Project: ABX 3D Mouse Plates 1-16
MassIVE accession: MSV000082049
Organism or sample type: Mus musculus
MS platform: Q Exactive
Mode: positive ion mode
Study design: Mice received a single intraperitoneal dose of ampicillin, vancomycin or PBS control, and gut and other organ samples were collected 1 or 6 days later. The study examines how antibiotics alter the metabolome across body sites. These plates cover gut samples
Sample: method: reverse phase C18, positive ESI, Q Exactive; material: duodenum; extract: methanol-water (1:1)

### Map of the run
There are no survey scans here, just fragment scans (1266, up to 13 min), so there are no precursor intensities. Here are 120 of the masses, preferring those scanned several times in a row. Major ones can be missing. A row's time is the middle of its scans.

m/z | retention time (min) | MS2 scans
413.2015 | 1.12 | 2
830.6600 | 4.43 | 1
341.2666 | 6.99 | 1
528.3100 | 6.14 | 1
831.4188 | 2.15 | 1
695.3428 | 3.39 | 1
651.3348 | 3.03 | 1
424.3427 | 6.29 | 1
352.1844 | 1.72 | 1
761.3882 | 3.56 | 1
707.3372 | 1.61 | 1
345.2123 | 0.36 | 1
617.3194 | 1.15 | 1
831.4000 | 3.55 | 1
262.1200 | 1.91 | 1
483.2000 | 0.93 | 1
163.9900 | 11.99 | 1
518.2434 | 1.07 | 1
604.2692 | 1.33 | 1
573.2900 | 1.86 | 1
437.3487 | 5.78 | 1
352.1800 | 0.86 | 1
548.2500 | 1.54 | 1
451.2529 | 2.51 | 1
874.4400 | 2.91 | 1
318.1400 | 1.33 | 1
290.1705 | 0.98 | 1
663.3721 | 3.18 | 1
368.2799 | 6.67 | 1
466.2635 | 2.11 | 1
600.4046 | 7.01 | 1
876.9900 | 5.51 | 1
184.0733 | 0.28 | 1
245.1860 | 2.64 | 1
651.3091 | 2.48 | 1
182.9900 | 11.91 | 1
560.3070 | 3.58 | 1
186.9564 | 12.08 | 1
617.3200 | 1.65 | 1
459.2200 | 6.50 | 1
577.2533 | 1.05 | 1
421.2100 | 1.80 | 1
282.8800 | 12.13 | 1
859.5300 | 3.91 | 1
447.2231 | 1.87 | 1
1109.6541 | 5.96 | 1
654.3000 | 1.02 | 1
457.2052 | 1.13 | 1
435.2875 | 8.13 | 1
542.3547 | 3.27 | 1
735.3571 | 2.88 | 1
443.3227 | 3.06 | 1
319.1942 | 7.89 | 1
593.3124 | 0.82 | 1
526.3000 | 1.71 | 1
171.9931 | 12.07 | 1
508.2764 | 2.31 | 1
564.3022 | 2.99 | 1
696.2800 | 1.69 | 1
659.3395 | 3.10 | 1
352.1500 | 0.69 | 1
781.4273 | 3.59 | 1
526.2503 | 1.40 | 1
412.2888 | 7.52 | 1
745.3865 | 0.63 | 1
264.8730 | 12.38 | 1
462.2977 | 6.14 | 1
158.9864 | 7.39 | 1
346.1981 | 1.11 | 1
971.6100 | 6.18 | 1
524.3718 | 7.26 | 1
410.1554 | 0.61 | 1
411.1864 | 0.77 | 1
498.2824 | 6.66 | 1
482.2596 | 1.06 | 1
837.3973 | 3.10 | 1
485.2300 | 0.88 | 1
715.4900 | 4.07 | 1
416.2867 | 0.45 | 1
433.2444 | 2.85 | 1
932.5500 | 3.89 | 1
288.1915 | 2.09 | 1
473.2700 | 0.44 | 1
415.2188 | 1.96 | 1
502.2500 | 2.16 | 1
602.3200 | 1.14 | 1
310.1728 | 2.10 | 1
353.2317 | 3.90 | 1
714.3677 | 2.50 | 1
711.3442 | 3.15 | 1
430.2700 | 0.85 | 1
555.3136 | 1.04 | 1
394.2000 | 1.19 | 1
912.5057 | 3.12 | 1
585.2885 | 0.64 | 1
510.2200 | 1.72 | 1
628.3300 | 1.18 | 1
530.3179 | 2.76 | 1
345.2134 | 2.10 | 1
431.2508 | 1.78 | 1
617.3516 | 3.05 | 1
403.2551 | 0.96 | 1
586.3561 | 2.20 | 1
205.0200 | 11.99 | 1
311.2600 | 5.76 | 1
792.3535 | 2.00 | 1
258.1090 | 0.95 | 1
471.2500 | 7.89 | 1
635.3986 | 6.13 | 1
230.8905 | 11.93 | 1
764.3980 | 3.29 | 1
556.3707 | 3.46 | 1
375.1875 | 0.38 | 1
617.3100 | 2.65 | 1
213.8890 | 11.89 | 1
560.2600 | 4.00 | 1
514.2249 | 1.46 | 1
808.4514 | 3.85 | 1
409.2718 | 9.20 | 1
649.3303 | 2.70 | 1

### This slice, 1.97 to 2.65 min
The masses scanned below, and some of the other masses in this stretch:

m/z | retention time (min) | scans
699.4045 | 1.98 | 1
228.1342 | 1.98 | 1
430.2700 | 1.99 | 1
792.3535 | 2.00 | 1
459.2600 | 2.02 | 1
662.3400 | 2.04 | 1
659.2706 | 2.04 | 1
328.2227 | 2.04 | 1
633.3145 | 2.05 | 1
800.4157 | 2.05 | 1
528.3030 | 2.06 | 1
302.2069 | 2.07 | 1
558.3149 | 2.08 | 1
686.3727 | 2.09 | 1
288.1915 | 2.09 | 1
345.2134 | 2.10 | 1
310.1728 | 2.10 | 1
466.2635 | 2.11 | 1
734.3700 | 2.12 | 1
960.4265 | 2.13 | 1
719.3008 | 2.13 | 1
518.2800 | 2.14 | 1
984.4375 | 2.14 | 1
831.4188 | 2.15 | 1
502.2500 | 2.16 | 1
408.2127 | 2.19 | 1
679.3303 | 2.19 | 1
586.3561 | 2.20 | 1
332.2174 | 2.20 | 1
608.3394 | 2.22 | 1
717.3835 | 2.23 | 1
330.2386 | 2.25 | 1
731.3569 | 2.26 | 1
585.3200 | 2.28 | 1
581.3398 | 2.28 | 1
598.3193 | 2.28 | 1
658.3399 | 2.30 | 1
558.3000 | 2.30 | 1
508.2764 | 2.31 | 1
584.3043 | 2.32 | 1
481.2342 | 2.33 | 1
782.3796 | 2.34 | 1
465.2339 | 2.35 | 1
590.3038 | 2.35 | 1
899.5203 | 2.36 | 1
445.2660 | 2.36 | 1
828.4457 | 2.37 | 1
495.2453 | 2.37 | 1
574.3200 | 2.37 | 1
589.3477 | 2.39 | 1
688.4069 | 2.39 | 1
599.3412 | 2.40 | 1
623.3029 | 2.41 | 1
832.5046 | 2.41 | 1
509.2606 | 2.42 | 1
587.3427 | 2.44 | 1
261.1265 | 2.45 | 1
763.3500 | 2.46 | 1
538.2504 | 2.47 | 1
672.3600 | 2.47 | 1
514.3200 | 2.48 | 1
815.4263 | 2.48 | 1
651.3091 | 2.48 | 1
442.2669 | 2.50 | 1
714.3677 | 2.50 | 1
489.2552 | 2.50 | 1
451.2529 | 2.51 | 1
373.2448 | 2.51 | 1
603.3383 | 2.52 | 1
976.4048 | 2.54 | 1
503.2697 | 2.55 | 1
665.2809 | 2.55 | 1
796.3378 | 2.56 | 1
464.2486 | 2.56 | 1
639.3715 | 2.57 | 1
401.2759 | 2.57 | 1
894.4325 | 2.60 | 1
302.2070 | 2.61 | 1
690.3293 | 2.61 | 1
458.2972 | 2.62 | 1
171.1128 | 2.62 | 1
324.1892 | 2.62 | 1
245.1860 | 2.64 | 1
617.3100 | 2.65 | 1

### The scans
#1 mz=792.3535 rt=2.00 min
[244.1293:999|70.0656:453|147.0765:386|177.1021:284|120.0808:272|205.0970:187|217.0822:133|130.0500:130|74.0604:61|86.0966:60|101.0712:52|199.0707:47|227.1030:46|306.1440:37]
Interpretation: Small ions: 147.0765 C5H11N2O3+, 130.0500 C5H8NO3+, 120.0808 C8H10N+, 101.0712 C4H9N2O+, 86.0966 C5H12N+, 74.0604 C3H8NO+, 70.0656 C4H8N+.

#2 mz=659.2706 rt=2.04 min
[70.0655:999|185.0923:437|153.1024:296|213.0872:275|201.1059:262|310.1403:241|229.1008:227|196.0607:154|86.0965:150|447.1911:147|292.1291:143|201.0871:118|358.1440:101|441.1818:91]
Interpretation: Ion C27H43N6O11S+, likely [M+H]+ of C27H42N6O11S; structure open. Estimated probability 0.90.
Possible structures for C27H42N6O11S [M+H]+ (probability): 0.05 CSCCC(NC(=O)C1CCCN1C(=O)C(CC(=O)O)NC(=O)C1CCCN1)C(=O)NC(CCC(=O)O)C(=O)NC(C)C(=O)O (in silico) | 0.05 CSCCC(NC(=O)C1CCCN1C(=O)C1CCCN1C(=O)C(N)CC(=O)O)C(=O)NC(CCC(=O)O)C(=O)NC(C)C(=O)O (in silico) | 0.90 not listed
Annotated peaks: 70.0655 C4H8N+ | 86.0965 C5H12N+ | 153.1024 C8H13N2O+ | 185.0923 C8H13N2O3+ | 196.0607 C9H10NO4+ | 201.0871 C8H13N2O4+ | 201.1059 C9H17N2OS+ | 213.0872 C9H13N2O4+ | 292.1291 C14H18N3O4+ | 310.1403 C14H20N3O5+

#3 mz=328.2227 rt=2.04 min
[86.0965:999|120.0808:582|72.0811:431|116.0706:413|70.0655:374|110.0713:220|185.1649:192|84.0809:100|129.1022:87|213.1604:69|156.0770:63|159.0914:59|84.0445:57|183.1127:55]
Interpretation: Ion C16H30N3O4+, likely [M+H]+ of C16H29N3O4; structure open. This scan alone may not settle the call. Estimated probability 0.92.
Possible structures for C16H29N3O4 [M+H]+ (probability): 0.16 Diprotin B, CC(C)CC(NC(=O)C1CCCN1C(=O)C(N)C(C)C)C(=O)O | 0.11 CCC(C)C(NC(=O)C1CCCN1C(=O)C(N)C(C)C)C(=O)O | 0.73 not listed
Annotated peaks: 70.0655 C4H8N+ | 72.0811 C4H10N+ | 84.0445 C4H6NO+ | 84.0809 C5H10N+ | 86.0965 C5H12N+ | 110.0713 C5H8N3+ | 116.0706 C5H10NO2+ | 120.0808 C8H10N+ | 156.0770 C6H10N3O2+ (loss of C10H20O2) | 159.0914 C10H11N2+ | 183.1127 C9H15N2O2+ (loss of C7H15NO2) | 185.1649 C10H21N2O+ (loss of C6H9NO3) | 213.1604 C11H21N2O2+ (loss of C5H9NO2)

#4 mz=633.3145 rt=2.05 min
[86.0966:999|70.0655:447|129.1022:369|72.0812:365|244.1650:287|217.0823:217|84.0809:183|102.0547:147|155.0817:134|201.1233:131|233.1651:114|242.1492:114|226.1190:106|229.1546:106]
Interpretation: Small ions: 155.0817 C7H11N2O2+, 102.0547 C4H8NO2+, 86.0966 C5H12N+, 84.0809 C5H10N+, 72.0812 C4H10N+, 70.0655 C4H8N+.

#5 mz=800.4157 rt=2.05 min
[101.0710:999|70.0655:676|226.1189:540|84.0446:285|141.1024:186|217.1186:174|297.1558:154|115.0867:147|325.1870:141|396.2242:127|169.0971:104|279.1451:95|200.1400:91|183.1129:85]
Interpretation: Tentative composition C34H58N9O13+. Estimated probability 0.59.
Annotated peaks: 70.0655 C4H8N+ | 84.0446 C4H6NO+ | 101.0710 C4H9N2O+ | 115.0867 C5H11N2O+ | 141.1024 C7H13N2O+ | 169.0971 C8H13N2O2+ | 183.1129 C9H15N2O2+ | 200.1400 C9H18N3O2+ | 217.1186 C9H17N2O4+ | 226.1189 C10H16N3O3+

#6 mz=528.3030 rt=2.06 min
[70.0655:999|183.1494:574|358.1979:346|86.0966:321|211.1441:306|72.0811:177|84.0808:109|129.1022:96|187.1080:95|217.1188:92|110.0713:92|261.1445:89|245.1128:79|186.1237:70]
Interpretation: Tentative composition C24H42N5O8+. Estimated probability 0.70.
Annotated peaks: 70.0655 C4H8N+ | 72.0811 C4H10N+ | 84.0808 C5H10N+ | 86.0966 C5H12N+ | 110.0713 C5H8N3+ | 183.1494 C10H19N2O+ | 186.1237 C8H16N3O2+ | 187.1080 C8H15N2O3+ | 211.1441 C11H19N2O2+ | 217.1188 C9H17N2O4+ | 245.1128 C10H17N2O5+ | 261.1445 C11H21N2O5+ | 358.1979 C16H28N3O6+ (loss of C8H14N2O2)

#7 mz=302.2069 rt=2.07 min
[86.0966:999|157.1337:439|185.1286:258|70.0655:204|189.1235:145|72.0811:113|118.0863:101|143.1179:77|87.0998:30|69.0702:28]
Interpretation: [M+H]+ of C14H27N3O4; a weak lead is Ala-Ile-Val, CCC(C)C(NC(=O)C(C)N)C(=O)NC(C(=O)O)C(C)C or something close to it. Estimated probability 0.56.
Annotated peaks: 70.0655 C4H8N+ | 72.0811 C4H10N+ | 86.0966 C5H12N+ | 118.0863 C5H12NO2+ (loss of C9H16N2O2) | 143.1179 C7H15N2O+ (loss of C7H13NO3) | 157.1337 C8H17N2O+ (loss of C6H11NO3) | 185.1286 C9H17N2O2+ (loss of C5H11NO2) | 189.1235 C8H17N2O3+ (loss of C6H11NO)

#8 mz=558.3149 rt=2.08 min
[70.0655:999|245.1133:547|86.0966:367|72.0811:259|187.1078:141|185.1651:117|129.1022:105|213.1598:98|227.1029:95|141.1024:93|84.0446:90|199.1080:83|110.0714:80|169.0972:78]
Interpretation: Small ions: 141.1024 C7H13N2O+, 110.0714 C5H8N3+, 86.0966 C5H12N+, 84.0446 C4H6NO+, 72.0811 C4H10N+, 70.0655 C4H8N+.

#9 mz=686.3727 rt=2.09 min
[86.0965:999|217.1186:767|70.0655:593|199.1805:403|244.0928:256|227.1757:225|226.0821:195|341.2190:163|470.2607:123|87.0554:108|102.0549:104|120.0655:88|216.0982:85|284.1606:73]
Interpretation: Small ions: 120.0655 C4H10NO3+, 102.0549 C4H8NO2+, 87.0554 C3H7N2O+, 86.0965 C5H12N+, 70.0655 C4H8N+.

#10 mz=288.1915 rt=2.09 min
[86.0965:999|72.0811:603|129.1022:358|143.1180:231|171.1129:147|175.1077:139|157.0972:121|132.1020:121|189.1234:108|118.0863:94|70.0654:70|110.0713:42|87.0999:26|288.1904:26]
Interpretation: [M+H]+ of C13H25N3O4; a weak lead is Ile-Gly-Val, CCC(C)C(N)C(=O)NCC(=O)NC(C(=O)O)C(C)C or something close to it. Estimated probability 0.55.
Annotated peaks: 70.0654 C4H8N+ | 72.0811 C4H10N+ | 86.0965 C5H12N+ | 110.0713 C5H8N3+ (loss of C8H18O4) | 118.0863 C5H12NO2+ (loss of C8H14N2O2) | 132.1020 C6H14NO2+ (loss of C7H12N2O2) | 143.1180 C7H15N2O+ (loss of C6H11NO3) | 157.0972 C7H13N2O2+ (loss of C6H13NO2) | 171.1129 C8H15N2O2+ (loss of C5H11NO2) | 175.1077 C7H15N2O3+ (loss of C6H11NO) | 189.1234 C8H17N2O3+ (loss of C5H9NO) | 288.1904 precursor

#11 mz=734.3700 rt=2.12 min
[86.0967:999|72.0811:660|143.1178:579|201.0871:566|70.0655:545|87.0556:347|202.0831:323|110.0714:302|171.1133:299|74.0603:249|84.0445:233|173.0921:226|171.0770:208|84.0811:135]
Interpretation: Ranked ion formulas (unconfirmed): C33H56N3O15+ 0.34. Small ions: 173.0921 C7H13N2O3+, 171.1133 C8H15N2O2+, 110.0714 C5H8N3+, 87.0556 C3H7N2O+, 86.0967 C5H12N+, 84.0811 C5H10N+, 84.0445 C4H6NO+, 74.0603 C3H8NO+, 72.0811 C4H10N+, 70.0655 C4H8N+.

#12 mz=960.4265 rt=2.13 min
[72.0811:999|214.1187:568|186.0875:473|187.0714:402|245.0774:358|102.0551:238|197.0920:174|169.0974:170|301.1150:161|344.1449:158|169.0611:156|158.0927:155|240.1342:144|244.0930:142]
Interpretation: Ion C38H62N11O18+, likely [M+H]+ of C38H61N11O18; structure open. Estimated probability 0.80.
Annotated peaks: 72.0811 C4H10N+ | 102.0551 C4H8NO2+ | 158.0927 C6H12N3O2+ | 169.0611 C7H9N2O3+ | 169.0974 C8H13N2O2+ | 186.0875 C7H12N3O3+ | 187.0714 C7H11N2O4+ | 197.0920 C9H13N2O3+ | 214.1187 C9H16N3O3+ | 240.1342 C11H18N3O3+ | 244.0930 C9H14N3O5+

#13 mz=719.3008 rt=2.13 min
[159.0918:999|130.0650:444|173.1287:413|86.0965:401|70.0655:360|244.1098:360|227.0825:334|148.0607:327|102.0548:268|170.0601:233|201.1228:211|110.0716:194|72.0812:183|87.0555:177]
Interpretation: Small ions: 173.1287 C8H17N2O2+, 159.0918 C10H11N2+, 148.0607 C5H10NO4+, 130.0650 C9H8N+, 102.0548 C4H8NO2+, 87.0555 C3H7N2O+, 86.0965 C5H12N+, 72.0812 C4H10N+, 70.0655 C4H8N+.

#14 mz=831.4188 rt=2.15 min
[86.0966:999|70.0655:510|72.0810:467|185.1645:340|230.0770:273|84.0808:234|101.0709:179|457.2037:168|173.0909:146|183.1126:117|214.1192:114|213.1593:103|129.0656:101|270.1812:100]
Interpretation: Tentative composition C46H55N8O7+. Estimated probability 0.53.
Annotated peaks: 70.0655 C4H8N+ | 72.0810 C4H10N+ | 84.0808 C5H10N+ | 86.0966 C5H12N+ | 101.0709 C4H9N2O+ | 129.0656 C5H9N2O2+ | 183.1126 C9H15N2O2+ | 185.1645 C10H21N2O+ | 213.1593 C11H21N2O2+ | 214.1192 C9H16N3O3+ | 230.0770 C8H12N3O5+ | 270.1812 C13H24N3O3+ | 457.2037 C30H25N4O+

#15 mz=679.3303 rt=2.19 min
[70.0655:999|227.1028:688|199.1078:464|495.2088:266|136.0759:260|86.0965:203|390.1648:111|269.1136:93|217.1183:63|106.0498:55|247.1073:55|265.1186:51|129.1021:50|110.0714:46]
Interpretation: Tentative composition C31H47N6O11+. Estimated probability 0.58.
Annotated peaks: 70.0655 C4H8N+ | 86.0965 C5H12N+ | 106.0498 C3H8NO3+ | 110.0714 C5H8N3+ | 136.0759 C8H10NO+ | 199.1078 C9H15N2O3+ | 217.1183 C9H17N2O4+ | 227.1028 C10H15N2O4+ | 247.1073 C13H15N2O3+ | 265.1186 C13H17N2O4+ | 495.2088 C22H31N4O9+ (loss of C9H16N2O2)

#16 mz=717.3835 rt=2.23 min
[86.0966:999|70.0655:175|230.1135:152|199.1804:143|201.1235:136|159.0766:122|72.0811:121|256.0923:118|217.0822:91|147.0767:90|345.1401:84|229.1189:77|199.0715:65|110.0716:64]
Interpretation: Small ions: 159.0766 C6H11N2O3+, 147.0767 C5H11N2O3+, 86.0966 C5H12N+, 72.0811 C4H10N+, 70.0655 C4H8N+.

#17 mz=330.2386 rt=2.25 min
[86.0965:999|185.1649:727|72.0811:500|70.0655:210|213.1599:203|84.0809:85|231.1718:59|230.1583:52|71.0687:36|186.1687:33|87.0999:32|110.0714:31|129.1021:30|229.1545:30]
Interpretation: Ion C16H32N3O4+, likely [M+H]+ of C16H31N3O4; structure open. Estimated probability 1.00. Class: Polypeptides.
Possible structures for C16H31N3O4 [M+H]+ (probability): 0.11 Leu-Val-Val, CC(C)CC(N)C(=O)NC(C(=O)NC(C(=O)O)C(C)C)C(C)C | 0.05 Ile-Val-Val, CCC(C)C(N)C(=O)NC(C(=O)NC(C(=O)O)C(C)C)C(C)C | 0.05 Val-Ile-Val, CCC(C)C(NC(=O)C(N)C(C)C)C(=O)NC(C(=O)O)C(C)C | 0.03 Val-Leu-Val, CC(C)CC(NC(=O)C(N)C(C)C)C(=O)NC(C(=O)O)C(C)C | 0.76 not listed
Annotated peaks: 70.0655 C4H8N+ | 72.0811 C4H10N+ | 84.0809 C5H10N+ | 86.0965 C5H12N+ | 185.1649 C10H21N2O+ (loss of C6H11NO3) | 213.1599 C11H21N2O2+ (loss of C5H11NO2)

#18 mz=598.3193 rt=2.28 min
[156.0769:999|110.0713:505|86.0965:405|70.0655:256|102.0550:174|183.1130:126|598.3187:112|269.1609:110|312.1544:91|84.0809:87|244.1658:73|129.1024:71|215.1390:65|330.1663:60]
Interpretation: Ion C26H44N7O9+, likely [M+H]+ of C26H43N7O9; structure open. Estimated probability 0.97.
Annotated peaks: 70.0655 C4H8N+ | 84.0809 C5H10N+ | 86.0965 C5H12N+ | 102.0550 C4H8NO2+ | 110.0713 C5H8N3+ | 156.0769 C6H10N3O2+ | 183.1130 C9H15N2O2+ | 215.1390 C10H19N2O3+ | 244.1658 C11H22N3O3+ | 598.3187 precursor

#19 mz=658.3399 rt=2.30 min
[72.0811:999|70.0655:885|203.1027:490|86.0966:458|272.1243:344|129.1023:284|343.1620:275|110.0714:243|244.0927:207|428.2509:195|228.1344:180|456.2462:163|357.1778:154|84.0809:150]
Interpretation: Tentative composition C28H48N7O11+. This ion alone may not settle the call. Estimated probability 0.78.
Annotated peaks: 70.0655 C4H8N+ | 72.0811 C4H10N+ | 84.0809 C5H10N+ | 86.0966 C5H12N+ | 110.0714 C5H8N3+ | 203.1027 C8H15N2O4+ | 228.1344 C10H18N3O3+ | 244.0927 C9H14N3O5+ | 272.1243 C11H18N3O5+ | 343.1620 C14H23N4O6+ | 357.1778 C15H25N4O6+

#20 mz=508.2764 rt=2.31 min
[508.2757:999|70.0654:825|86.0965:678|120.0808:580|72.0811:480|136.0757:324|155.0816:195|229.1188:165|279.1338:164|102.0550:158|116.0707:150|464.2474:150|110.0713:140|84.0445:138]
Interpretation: Composition C24H38N5O7+; not identified further. This ion alone may not settle the call. Estimated probability 0.93.
Annotated peaks: 70.0654 C4H8N+ | 72.0811 C4H10N+ | 84.0445 C4H6NO+ | 86.0965 C5H12N+ | 102.0550 C4H8NO2+ | 110.0713 C5H8N3+ | 116.0707 C5H10NO2+ | 120.0808 C8H10N+ | 136.0757 C8H10NO+ | 155.0816 C7H11N2O2+ | 229.1188 C10H17N2O4+ | 279.1338 C14H19N2O4+ | 508.2757 precursor

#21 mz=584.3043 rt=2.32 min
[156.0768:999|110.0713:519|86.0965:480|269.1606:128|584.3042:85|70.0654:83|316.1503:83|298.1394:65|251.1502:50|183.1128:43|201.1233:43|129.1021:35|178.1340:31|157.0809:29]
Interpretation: Composition C25H42N7O9+; not identified further. Estimated probability 1.00.
Annotated peaks: 70.0654 C4H8N+ | 86.0965 C5H12N+ | 110.0713 C5H8N3+ | 156.0768 C6H10N3O2+ | 183.1128 C9H15N2O2+ | 201.1233 C9H17N2O3+ | 298.1394 C13H20N3O5+ | 316.1503 C13H22N3O6+ | 584.3042 precursor

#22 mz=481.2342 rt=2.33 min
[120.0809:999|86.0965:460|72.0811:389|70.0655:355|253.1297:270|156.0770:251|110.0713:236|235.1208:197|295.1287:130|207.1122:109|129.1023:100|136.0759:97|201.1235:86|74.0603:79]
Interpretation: Small ions: 156.0770 C6H10N3O2+, 136.0759 C8H10NO+, 120.0809 C8H10N+, 110.0713 C5H8N3+, 86.0965 C5H12N+, 74.0603 C3H8NO+, 72.0811 C4H10N+, 70.0655 C4H8N+.

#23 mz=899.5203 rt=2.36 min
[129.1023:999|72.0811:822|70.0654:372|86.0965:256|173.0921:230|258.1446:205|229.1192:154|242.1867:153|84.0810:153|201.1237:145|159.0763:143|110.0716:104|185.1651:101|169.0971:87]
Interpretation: Small ions: 173.0921 C7H13N2O3+, 159.0763 C6H11N2O3+, 86.0965 C5H12N+, 84.0810 C5H10N+, 72.0811 C4H10N+, 70.0654 C4H8N+.

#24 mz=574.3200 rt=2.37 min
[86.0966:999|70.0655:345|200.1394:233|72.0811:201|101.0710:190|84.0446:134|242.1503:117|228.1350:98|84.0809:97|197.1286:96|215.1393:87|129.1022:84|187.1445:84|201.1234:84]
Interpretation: Composition C24H44N7O9+; not identified further. This ion alone may not settle the call. Estimated probability 0.93.
Annotated peaks: 70.0655 C4H8N+ | 72.0811 C4H10N+ | 84.0446 C4H6NO+ | 84.0809 C5H10N+ | 86.0966 C5H12N+ | 101.0710 C4H9N2O+ | 187.1445 C9H19N2O2+ | 197.1286 C10H17N2O2+ | 200.1394 C9H18N3O2+ | 201.1234 C9H17N2O3+ | 215.1393 C10H19N2O3+ | 228.1350 C10H18N3O3+ | 242.1503 C11H20N3O3+

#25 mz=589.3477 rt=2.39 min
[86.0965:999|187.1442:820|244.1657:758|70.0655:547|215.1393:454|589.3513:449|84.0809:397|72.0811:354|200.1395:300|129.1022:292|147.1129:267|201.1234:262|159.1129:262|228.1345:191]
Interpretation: Ranked ion formulas (unconfirmed): C26H50N6O7P+ 0.08. Small ions: 159.1129 C7H15N2O2+, 147.1129 C6H15N2O2+, 86.0965 C5H12N+, 84.0809 C5H10N+, 72.0811 C4H10N+, 70.0655 C4H8N+.

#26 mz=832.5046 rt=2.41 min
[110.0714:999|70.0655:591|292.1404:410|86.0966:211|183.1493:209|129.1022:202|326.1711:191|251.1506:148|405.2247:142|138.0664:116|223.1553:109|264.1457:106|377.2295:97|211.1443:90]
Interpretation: Small ions: 138.0664 C6H8N3O+, 110.0714 C5H8N3+, 86.0966 C5H12N+, 70.0655 C4H8N+.

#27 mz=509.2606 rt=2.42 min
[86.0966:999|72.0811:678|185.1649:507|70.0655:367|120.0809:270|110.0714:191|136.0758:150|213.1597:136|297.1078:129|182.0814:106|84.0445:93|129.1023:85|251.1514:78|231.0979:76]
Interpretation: Ion C24H37N4O8+, likely [M+H]+ of C24H36N4O8; structure open. Estimated probability 0.93.
Annotated peaks: 70.0655 C4H8N+ | 72.0811 C4H10N+ | 84.0445 C4H6NO+ | 86.0966 C5H12N+ | 110.0714 C5H8N3+ | 120.0809 C8H10N+ | 136.0758 C8H10NO+ | 182.0814 C9H12NO3+ | 185.1649 C10H21N2O+ | 213.1597 C11H21N2O2+ | 231.0979 C9H15N2O5+ | 251.1514 C12H19N4O2+ | 297.1078 C13H17N2O6+

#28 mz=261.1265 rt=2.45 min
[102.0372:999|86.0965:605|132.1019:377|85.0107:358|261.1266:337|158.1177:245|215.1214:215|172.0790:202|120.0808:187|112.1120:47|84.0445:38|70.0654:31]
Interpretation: Ion C11H21N2O3S+, likely [M+H]+ of C11H20N2O3S; structure open. Estimated probability 0.98.
Annotated peaks: 85.0107 C4H5S+ (loss of C7H16N2O3) | 86.0965 C5H12N+ (loss of C6H9NO3S) | 102.0372 C4H8NS+ (loss of C7H13NO3) | 112.1120 C7H14N+ (loss of C4H7NO3S) | 120.0808 C8H10N+ | 132.1019 C6H14NO2+ (loss of C5H7NOS) | 158.1177 C8H16NO2+ (loss of C3H5NOS) | 172.0790 C8H14NOS+ (loss of C3H7NO2) | 215.1214 C10H19N2OS+ (loss of CH2O2) | 261.1266 precursor

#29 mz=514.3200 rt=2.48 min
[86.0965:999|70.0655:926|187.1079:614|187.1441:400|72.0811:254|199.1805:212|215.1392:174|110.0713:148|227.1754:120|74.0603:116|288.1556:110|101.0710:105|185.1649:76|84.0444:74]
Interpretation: Ion C24H44N5O7+, likely [M+H]+ of C24H43N5O7; structure open. Estimated probability 0.97. Class: Polypeptides.
Annotated peaks: 70.0655 C4H8N+ | 72.0811 C4H10N+ | 74.0603 C3H8NO+ | 84.0444 C4H6NO+ | 86.0965 C5H12N+ | 101.0710 C4H9N2O+ | 110.0713 C5H8N3+ | 185.1649 C10H21N2O+ | 187.1079 C8H15N2O3+ | 187.1441 C9H19N2O2+ | 199.1805 C11H23N2O+ | 215.1392 C10H19N2O3+ | 227.1754 C12H23N2O2+ | 288.1556 C12H22N3O5+

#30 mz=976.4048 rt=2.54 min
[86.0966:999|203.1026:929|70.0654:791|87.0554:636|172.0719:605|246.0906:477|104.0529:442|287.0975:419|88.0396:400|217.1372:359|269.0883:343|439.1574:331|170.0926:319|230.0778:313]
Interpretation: Small ions: 172.0719 C6H10N3O3+, 170.0926 C7H12N3O2+, 88.0396 C3H6NO2+, 87.0554 C3H7N2O+, 86.0966 C5H12N+, 70.0654 C4H8N+.

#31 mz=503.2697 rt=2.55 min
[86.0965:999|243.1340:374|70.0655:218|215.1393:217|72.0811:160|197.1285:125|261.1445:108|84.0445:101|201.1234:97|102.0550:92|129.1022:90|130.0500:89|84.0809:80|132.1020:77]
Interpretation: Composition C22H39N4O9+; not identified further. Estimated probability 0.99. Class: Polypeptides.
Annotated peaks: 70.0655 C4H8N+ | 72.0811 C4H10N+ | 84.0445 C4H6NO+ | 84.0809 C5H10N+ | 86.0965 C5H12N+ | 102.0550 C4H8NO2+ | 130.0500 C5H8NO3+ | 132.1020 C6H14NO2+ | 197.1285 C10H17N2O2+ | 201.1234 C9H17N2O3+ | 215.1393 C10H19N2O3+ | 243.1340 C11H19N2O4+ | 261.1445 C11H21N2O5+

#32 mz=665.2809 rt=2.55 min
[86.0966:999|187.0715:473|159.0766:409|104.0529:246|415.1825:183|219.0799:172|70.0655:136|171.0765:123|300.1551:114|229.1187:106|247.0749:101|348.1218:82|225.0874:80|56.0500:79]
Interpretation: Tentative composition C26H45N6O12S+. Estimated probability 0.56.
Possible structures for C26H44N6O12S [M+H]+ (probability): 0.09 CCC(C)C(NC(=O)C(CCC(=O)O)NC(=O)CNC(=O)C(CCSC)NC(=O)C(N)CC(=O)O)C(=O)NC(C(=O)O)C(C)O (in silico) | 0.03 CSCCC(NC(=O)C(CC(=O)O)NC(=O)C(C)NC(=O)C(N)CC(C)C)C(=O)NC(CC(=O)O)C(=O)NC(C(=O)O)C(C)O (in silico) | 0.88 not listed
Annotated peaks: 56.0500 C3H6N+ | 70.0655 C4H8N+ | 86.0966 C5H12N+ | 104.0529 C4H10NS+ | 159.0766 C6H11N2O3+ | 171.0765 C7H11N2O3+ | 187.0715 C7H11N2O4+ | 229.1187 C10H17N2O4+ | 300.1551 C13H22N3O5+

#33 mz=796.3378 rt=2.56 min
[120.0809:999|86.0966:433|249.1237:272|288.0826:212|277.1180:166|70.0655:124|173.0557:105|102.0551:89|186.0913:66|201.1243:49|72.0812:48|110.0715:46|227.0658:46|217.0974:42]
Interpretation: Small ions: 173.0557 C6H9N2O4+, 120.0809 C8H10N+, 102.0551 C4H8NO2+, 86.0966 C5H12N+, 70.0655 C4H8N+.

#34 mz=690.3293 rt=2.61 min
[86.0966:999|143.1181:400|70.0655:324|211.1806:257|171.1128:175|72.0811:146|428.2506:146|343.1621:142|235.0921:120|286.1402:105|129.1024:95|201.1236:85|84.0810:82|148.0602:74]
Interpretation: Small ions: 143.1181 C7H15N2O+, 86.0966 C5H12N+, 84.0810 C5H10N+, 72.0811 C4H10N+, 70.0655 C4H8N+.

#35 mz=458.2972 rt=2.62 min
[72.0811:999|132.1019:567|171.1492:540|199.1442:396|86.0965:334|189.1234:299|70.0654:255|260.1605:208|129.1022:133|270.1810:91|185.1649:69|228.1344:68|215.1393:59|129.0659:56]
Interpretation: Ion C21H40N5O6+, likely [M+H]+ of C21H39N5O6; structure open. Estimated probability 0.98.
Possible structures for C21H39N5O6 [M+H]+ (probability): 0.11 CC(C)CC(NC(=O)CNC(=O)C(C)NC(=O)C(NC(=O)C(N)C(C)C)C(C)C)C(=O)O (in silico) | 0.89 not listed
Annotated peaks: 70.0654 C4H8N+ | 72.0811 C4H10N+ | 86.0965 C5H12N+ | 129.0659 C5H9N2O2+ | 132.1019 C6H14NO2+ | 171.1492 C9H19N2O+ | 185.1649 C10H21N2O+ | 189.1234 C8H17N2O3+ | 199.1442 C10H19N2O2+ | 215.1393 C10H19N2O3+ | 228.1344 C10H18N3O3+ | 260.1605 C11H22N3O4+ (loss of C10H18N2O2) | 270.1810 C13H24N3O3+ (loss of C8H16N2O3)

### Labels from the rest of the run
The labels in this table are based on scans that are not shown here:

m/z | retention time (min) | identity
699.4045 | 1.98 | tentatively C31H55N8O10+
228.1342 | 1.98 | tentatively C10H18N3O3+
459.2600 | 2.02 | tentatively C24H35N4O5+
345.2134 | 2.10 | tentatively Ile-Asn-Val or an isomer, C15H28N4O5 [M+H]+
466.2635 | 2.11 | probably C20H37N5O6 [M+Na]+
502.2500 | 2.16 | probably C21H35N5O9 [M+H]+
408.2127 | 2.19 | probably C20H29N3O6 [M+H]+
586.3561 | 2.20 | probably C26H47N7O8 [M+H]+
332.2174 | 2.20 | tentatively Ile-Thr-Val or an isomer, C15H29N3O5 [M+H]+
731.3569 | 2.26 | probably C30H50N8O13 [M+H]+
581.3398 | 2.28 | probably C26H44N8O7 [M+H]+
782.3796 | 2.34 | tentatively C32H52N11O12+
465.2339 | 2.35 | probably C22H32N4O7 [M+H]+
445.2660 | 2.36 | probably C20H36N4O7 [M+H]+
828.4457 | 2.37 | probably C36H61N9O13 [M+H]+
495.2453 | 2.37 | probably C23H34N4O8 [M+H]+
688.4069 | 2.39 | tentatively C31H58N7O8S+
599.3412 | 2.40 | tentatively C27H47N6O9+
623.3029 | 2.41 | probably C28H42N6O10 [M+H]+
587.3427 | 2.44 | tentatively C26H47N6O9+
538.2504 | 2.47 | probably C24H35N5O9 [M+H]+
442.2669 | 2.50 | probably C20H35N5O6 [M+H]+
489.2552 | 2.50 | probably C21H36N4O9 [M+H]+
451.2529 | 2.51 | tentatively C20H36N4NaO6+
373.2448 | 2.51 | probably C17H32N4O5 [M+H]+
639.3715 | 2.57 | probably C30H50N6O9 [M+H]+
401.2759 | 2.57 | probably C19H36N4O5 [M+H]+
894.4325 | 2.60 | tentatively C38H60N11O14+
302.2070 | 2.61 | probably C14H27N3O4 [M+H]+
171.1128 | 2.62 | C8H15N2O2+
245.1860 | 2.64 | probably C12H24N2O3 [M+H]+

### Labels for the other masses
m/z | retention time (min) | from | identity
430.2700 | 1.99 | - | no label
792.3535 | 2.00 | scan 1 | no label
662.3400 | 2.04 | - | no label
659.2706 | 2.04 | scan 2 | probably C27H42N6O11S [M+H]+
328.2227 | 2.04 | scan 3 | probably C16H29N3O4 [M+H]+
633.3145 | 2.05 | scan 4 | no label
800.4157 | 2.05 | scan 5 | tentatively C34H58N9O13+
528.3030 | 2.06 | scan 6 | tentatively C24H42N5O8+
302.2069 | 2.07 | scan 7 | tentatively Ala-Ile-Val or an isomer, C14H27N3O4 [M+H]+
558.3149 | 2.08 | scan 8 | no label
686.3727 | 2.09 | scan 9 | no label
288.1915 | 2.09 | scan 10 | tentatively Ile-Gly-Val or an isomer, C13H25N3O4 [M+H]+
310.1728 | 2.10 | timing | probably [M+Na]+ of the molecule that gives 288.1915 (tentatively Ile-Gly-Val or an isomer)
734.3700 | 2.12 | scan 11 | no label
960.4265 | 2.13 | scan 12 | probably C38H61N11O18 [M+H]+
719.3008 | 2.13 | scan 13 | no label
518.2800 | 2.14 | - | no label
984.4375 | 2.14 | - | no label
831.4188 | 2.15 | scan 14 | tentatively C46H55N8O7+
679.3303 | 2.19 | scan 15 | tentatively C31H47N6O11+
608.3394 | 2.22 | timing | probably [M+Na]+ of the molecule that gives 586.3561 (C26H47N7O8)
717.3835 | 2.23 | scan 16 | no label
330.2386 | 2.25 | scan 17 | probably C16H31N3O4 [M+H]+
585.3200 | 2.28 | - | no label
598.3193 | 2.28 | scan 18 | probably C26H43N7O9 [M+H]+
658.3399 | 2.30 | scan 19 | tentatively C28H48N7O11+
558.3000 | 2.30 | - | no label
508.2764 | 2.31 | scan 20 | probably C24H38N5O7+
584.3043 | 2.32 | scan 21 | C25H42N7O9+
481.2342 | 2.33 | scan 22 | no label
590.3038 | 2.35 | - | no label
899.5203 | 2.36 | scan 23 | no label
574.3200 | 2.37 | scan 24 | probably C24H44N7O9+
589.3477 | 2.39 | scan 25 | no label
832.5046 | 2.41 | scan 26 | no label
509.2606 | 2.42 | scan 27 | probably C24H36N4O8 [M+H]+
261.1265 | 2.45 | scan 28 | probably C11H20N2O3S [M+H]+
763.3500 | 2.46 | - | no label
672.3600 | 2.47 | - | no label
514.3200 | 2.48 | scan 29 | probably C24H43N5O7 [M+H]+
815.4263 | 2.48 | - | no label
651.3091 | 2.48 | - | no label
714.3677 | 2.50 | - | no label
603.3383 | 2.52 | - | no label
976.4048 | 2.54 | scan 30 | no label
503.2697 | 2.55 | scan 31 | C22H39N4O9+
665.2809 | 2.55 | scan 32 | tentatively C26H45N6O12S+
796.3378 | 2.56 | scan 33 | no label
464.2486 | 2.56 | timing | probably [M+Na]+ of the molecule that gives 442.2669 (C20H35N5O6)
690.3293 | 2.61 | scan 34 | no label
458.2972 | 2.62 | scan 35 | probably C21H39N5O6 [M+H]+
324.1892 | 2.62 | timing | probably [M+Na]+ of the molecule that gives 302.2070 (C14H27N3O4)
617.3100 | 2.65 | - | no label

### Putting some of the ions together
- At 2.09 min, 2 masses probably come from one molecule, tentatively Ile-Gly-Val or an isomer (C13H25N3O4): 288.1915 [M+H]+ and 310.1728 [M+Na]+.
- At 2.20 min, 2 masses probably come from one molecule, C26H47N7O8: 586.3561 [M+H]+ and 608.3394 [M+Na]+.
- At 2.50 min, 2 masses probably come from one molecule, C20H35N5O6: 442.2669 [M+H]+ and 464.2486 [M+Na]+.
- At 2.61 min, 2 masses probably come from one molecule, C14H27N3O4: 302.2070 [M+H]+ and 324.1892 [M+Na]+.